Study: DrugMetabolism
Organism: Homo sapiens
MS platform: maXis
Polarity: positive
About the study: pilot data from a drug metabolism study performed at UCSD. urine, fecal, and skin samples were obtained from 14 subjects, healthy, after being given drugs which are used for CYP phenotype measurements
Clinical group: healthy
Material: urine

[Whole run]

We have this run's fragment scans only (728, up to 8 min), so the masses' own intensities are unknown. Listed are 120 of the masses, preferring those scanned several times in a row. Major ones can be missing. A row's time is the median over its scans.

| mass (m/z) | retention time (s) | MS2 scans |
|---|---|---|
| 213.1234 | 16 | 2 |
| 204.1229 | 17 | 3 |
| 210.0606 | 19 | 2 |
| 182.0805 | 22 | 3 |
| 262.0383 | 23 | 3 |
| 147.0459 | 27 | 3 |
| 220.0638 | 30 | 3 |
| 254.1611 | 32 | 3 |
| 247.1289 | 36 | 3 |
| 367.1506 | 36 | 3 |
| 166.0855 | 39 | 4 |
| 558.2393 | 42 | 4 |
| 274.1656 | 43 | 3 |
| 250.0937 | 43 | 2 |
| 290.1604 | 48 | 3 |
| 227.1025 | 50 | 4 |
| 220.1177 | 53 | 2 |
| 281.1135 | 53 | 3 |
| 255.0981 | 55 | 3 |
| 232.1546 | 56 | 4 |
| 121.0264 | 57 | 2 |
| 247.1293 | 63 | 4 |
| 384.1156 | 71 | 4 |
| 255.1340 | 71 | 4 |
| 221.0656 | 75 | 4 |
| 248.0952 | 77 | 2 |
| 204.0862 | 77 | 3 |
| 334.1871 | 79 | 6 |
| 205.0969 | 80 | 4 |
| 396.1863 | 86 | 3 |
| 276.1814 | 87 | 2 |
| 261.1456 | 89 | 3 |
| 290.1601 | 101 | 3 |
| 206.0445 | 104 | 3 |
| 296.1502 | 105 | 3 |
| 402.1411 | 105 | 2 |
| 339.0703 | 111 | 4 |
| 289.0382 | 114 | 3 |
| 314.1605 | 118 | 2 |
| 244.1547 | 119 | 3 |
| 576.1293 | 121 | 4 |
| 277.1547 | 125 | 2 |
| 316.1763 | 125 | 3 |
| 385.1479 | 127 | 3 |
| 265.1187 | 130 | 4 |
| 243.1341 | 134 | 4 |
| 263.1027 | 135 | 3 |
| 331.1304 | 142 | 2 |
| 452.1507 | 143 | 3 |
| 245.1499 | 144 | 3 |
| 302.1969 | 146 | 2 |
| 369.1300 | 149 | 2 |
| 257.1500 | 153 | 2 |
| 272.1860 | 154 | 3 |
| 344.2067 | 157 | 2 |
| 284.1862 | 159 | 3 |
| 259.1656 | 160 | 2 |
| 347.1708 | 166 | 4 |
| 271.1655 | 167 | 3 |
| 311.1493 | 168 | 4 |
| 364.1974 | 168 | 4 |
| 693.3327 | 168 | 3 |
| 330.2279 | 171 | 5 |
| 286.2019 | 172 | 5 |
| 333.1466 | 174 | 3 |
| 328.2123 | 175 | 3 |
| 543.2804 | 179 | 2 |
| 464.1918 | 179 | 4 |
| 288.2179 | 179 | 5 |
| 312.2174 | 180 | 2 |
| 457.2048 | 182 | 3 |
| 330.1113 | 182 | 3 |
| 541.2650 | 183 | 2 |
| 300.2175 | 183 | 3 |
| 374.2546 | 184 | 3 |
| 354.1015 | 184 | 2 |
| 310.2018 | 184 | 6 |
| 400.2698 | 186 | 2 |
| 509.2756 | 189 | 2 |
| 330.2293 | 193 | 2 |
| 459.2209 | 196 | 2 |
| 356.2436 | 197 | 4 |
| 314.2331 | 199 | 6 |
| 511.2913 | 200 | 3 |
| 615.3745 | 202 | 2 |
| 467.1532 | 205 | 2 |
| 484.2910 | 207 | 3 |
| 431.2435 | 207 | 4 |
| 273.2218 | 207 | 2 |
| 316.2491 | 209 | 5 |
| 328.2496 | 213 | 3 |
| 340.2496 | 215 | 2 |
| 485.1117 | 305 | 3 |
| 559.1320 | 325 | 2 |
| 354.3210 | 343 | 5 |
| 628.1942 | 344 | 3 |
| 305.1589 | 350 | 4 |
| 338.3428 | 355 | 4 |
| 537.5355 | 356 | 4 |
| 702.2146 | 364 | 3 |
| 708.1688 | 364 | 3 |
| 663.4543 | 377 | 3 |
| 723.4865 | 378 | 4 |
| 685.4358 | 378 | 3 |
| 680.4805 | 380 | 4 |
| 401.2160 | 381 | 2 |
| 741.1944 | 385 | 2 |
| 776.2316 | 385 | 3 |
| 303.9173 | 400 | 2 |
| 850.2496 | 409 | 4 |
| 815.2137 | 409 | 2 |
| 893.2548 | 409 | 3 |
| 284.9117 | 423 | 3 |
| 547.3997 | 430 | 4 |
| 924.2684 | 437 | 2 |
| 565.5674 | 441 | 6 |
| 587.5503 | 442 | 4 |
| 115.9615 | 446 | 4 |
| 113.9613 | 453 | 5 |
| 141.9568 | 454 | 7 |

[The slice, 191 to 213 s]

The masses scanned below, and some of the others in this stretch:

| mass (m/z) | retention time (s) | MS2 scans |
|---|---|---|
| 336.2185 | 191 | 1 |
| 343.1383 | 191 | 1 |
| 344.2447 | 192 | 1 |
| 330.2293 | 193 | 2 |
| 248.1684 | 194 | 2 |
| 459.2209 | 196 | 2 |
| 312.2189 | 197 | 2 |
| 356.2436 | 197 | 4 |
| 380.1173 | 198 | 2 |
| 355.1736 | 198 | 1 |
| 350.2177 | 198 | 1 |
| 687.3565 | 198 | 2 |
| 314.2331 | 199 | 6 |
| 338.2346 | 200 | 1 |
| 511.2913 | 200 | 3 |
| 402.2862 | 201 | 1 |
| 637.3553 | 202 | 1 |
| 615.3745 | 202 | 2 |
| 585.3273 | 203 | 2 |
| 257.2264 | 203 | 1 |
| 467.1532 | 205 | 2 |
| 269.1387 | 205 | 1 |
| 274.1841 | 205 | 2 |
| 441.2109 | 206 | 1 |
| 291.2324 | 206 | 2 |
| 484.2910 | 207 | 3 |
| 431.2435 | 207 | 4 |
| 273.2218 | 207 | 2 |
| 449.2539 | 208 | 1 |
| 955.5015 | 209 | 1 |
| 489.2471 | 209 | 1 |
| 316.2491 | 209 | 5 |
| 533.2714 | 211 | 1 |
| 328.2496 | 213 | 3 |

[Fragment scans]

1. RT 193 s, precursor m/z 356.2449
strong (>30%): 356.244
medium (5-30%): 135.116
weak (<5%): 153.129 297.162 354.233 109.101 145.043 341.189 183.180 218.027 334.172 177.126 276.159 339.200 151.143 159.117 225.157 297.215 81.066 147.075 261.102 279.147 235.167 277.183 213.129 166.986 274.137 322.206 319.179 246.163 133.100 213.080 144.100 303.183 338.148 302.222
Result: Ion formula probably C19H34NO5+. This scan alone may not settle the call.

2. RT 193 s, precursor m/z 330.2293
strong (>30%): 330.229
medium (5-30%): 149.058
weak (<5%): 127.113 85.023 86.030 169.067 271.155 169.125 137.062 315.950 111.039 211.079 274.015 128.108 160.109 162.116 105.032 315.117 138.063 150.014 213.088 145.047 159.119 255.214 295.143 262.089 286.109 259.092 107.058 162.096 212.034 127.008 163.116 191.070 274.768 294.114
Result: Ion formula probably C17H32NO5+. This scan alone may not settle the call.

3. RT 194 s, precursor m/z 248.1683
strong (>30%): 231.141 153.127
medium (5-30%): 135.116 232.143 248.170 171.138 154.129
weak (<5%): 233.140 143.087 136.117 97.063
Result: Ion formula probably C12H26NO2S+. (p = 0.80).
Peak formulas, by exact mass:
- 135.116 = C10H15+
- 153.127 = C10H17O+
- 171.138 = C10H19O2+ (loss of C2H7NS)
- 231.141 = C12H23O2S+ (loss of NH3)

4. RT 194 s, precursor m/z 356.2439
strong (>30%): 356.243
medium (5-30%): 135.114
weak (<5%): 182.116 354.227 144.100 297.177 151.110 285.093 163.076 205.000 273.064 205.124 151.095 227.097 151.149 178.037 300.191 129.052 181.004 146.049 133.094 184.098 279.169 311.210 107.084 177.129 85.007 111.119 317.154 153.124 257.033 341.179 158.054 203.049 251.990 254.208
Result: Ion formula probably C19H34NO5+. This scan alone may not settle the call.

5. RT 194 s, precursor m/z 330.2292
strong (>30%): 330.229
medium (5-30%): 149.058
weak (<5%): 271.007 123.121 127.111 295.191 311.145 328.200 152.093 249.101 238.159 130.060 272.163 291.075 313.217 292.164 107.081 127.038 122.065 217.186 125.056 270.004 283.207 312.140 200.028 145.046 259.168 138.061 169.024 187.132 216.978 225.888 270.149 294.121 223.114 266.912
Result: Ion formula probably C17H32NO5+. This scan alone may not settle the call.

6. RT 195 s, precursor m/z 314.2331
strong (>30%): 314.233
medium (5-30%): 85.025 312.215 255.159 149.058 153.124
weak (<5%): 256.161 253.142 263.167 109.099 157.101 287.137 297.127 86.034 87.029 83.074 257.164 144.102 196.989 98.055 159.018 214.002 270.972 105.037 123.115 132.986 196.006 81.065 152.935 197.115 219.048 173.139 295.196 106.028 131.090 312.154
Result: The ion is C17H32NO4+.

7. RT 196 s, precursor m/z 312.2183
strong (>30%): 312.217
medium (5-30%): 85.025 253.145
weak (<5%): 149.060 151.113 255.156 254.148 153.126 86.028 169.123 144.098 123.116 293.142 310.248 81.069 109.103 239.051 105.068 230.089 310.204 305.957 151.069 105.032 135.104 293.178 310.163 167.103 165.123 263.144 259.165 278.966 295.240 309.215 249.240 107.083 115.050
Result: Ion formula probably C17H30NO4+. This scan alone may not settle the call.

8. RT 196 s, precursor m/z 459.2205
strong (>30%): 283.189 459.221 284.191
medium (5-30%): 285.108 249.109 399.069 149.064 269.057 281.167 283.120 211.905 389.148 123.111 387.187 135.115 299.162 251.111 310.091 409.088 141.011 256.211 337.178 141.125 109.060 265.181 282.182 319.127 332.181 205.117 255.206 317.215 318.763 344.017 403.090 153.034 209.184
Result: The ion is C20H36NaO10+. This scan alone may not settle the call.

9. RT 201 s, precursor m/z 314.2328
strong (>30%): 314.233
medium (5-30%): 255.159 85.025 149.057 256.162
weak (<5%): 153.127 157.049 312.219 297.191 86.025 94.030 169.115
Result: The ion is C17H32NO4+. (p = 1.00). Likely class: Fatty Acyls.
Peak formulas, by exact mass:
- 149.057 = C9H9O2+
- 153.127 = C10H17O+
- 157.049 = C7H9O4+
- 255.159 = C14H23O4+ (loss of C3H9N)
- 314.233 = C17H32NO4+ (precursor)

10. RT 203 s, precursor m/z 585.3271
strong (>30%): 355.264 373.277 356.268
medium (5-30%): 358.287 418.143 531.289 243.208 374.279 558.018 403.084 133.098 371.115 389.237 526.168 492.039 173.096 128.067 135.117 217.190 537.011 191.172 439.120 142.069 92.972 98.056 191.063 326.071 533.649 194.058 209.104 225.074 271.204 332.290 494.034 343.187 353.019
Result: The ion is C30H49O11+. (p = 0.97).
Peak formulas, by exact mass:
- 135.117 = C10H15+
- 173.096 = C12H13O+
- 225.074 = C11H13O5+
- 243.208 = C18H27+
- 271.204 = C19H27O+
- 355.264 = C24H35O2+
- 531.289 = C30H43O8+ (loss of 3 H2O)

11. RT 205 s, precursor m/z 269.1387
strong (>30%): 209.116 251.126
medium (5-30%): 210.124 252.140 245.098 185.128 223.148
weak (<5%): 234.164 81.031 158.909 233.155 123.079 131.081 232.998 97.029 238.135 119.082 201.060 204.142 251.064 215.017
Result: The ion is C14H21O5+. This ion alone may not settle the call. (p = 0.90).
Peak formulas, by exact mass:
- 123.079 = C8H11O+
- 209.116 = C12H17O3+ (loss of C2H4O2)
- 251.126 = C14H19O4+ (loss of H2O)

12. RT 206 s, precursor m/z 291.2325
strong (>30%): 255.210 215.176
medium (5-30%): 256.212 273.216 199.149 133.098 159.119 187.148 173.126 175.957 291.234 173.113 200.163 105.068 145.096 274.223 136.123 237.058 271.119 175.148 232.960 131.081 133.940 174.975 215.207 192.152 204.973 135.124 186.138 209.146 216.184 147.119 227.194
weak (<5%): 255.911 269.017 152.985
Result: The ion is C19H31O2+. (p = 0.98). Likely class: Steroids and steroid derivatives.
Peak formulas, by exact mass:
- 105.068 = C8H9+
- 175.148 = C13H19+
- 187.148 = C14H19+
- 215.176 = C16H23+ (loss of C3H8O2)
- 255.210 = C19H27+ (loss of 2 H2O)
- 273.216 = C19H29O+ (loss of H2O)

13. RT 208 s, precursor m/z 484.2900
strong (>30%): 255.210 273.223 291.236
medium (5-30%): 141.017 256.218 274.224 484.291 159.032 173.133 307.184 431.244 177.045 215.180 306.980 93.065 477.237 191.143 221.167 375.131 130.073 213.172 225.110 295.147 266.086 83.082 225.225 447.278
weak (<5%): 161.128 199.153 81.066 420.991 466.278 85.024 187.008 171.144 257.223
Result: The ion is C25H42NO8+. (p = 1.00).
Peak formulas, by exact mass:
- 141.017 = C6H5O4+
- 173.133 = C13H17+
- 191.143 = C13H19O+
- 225.110 = C12H17O4+
- 255.210 = C19H27+
- 266.086 = C9H16NO8+
- 466.278 = C25H40NO7+ (loss of H2O)
- 484.291 = C25H42NO8+ (precursor)

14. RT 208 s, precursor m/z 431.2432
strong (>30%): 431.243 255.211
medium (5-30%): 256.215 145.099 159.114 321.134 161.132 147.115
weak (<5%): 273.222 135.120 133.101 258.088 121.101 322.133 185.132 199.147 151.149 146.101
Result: The ion is C25H35O6+. (p = 0.98). Likely class: Steroids and steroid derivatives.
Peak formulas, by exact mass:
- 133.101 = C10H13+
- 145.099 = C11H13+
- 147.115 = C11H15+
- 159.114 = C12H15+
- 161.132 = C12H17+
- 255.211 = C19H27+
- 273.222 = C19H29O+
- 321.134 = C17H21O6+
- 431.243 = C25H35O6+ (precursor)

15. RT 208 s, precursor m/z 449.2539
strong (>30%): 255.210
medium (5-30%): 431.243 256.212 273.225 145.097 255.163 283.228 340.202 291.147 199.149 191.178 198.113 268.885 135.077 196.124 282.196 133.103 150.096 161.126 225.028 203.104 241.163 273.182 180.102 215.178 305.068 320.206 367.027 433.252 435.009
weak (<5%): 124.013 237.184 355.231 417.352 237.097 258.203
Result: The ion is C25H37O7+. This ion alone may not settle the call. (p = 0.92).
Peak formulas, by exact mass:
- 191.178 = C14H23+
- 203.104 = C13H15O2+
- 215.178 = C16H23+
- 237.097 = C9H17O7+
- 237.184 = C15H25O2+
- 255.210 = C19H27+
- 273.182 = C18H25O2+
- 431.243 = C25H35O6+ (loss of H2O)

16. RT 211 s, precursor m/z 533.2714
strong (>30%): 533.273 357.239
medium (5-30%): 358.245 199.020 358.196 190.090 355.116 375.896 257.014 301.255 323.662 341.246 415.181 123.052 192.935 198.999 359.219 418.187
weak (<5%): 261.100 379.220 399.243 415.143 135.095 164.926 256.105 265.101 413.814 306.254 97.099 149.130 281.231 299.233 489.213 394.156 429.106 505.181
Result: The ion is C27H42NaO9+. (p = 0.93).
Peak formulas, by exact mass:
- 199.020 = C6H8NaO6+
- 379.220 = C23H32NaO3+
- 533.273 = C27H42NaO9+ (precursor)

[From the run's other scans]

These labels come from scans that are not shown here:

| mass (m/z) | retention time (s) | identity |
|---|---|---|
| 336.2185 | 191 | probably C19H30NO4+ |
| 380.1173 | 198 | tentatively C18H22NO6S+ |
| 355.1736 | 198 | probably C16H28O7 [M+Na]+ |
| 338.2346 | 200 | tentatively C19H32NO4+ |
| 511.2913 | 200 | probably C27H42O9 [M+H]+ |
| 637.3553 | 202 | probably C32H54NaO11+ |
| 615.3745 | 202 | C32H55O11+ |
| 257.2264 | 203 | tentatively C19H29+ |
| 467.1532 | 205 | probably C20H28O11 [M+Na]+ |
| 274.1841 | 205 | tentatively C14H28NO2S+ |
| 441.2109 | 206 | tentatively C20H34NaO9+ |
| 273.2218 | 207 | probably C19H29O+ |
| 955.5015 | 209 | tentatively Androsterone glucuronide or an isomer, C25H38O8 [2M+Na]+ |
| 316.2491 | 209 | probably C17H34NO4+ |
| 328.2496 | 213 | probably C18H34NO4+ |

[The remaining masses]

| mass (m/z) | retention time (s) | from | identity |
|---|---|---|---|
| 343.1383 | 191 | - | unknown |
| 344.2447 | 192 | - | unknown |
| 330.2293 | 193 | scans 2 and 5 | tentatively C17H32NO5+ |
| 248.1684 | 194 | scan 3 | tentatively C12H26NO2S+ |
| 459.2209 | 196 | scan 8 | probably C20H36NaO10+ |
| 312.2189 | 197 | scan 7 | tentatively C17H30NO4+ |
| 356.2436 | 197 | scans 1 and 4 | tentatively C19H34NO5+ |
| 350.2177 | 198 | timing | probably [M+NH4]+ of the molecule that gives 355.1736 (C16H28O7) |
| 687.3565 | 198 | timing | probably [2M+Na]+ of the molecule that gives 355.1736 (C16H28O7) |
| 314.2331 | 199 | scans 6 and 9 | probably C17H32NO4+ |
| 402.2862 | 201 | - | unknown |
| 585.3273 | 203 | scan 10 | C30H49O11+ |
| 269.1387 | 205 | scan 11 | probably C14H21O5+ |
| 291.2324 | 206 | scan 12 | C19H31O2+ |
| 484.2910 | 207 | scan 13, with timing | probably [M+NH4]+ of the molecule that gives 955.5015 (tentatively Androsterone glucuronide or an isomer) |
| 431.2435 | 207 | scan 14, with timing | probably [M+H-2H2O]+ of the molecule that gives 955.5015 (tentatively Androsterone glucuronide or an isomer) |
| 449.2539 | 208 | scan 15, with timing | probably [M+H-H2O]+ of the molecule that gives 955.5015 (tentatively Androsterone glucuronide or an isomer) |
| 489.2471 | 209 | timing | probably [M+Na]+ of the molecule that gives 955.5015 (tentatively Androsterone glucuronide or an isomer) |
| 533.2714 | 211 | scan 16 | C27H42NaO9+ |

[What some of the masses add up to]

- At 198 s, 3 masses probably come from one molecule, C16H28O7: 355.1736 [M+Na]+, 350.2177 [M+NH4]+ and 687.3565 [2M+Na]+.
- At 209 s, 5 masses probably come from one molecule, tentatively Androsterone glucuronide or an isomer (C25H38O8): 955.5015 [2M+Na]+, 489.2471 [M+Na]+, 484.2910 [M+NH4]+, 449.2539 [M+H-H2O]+ and 431.2435 [M+H-2H2O]+.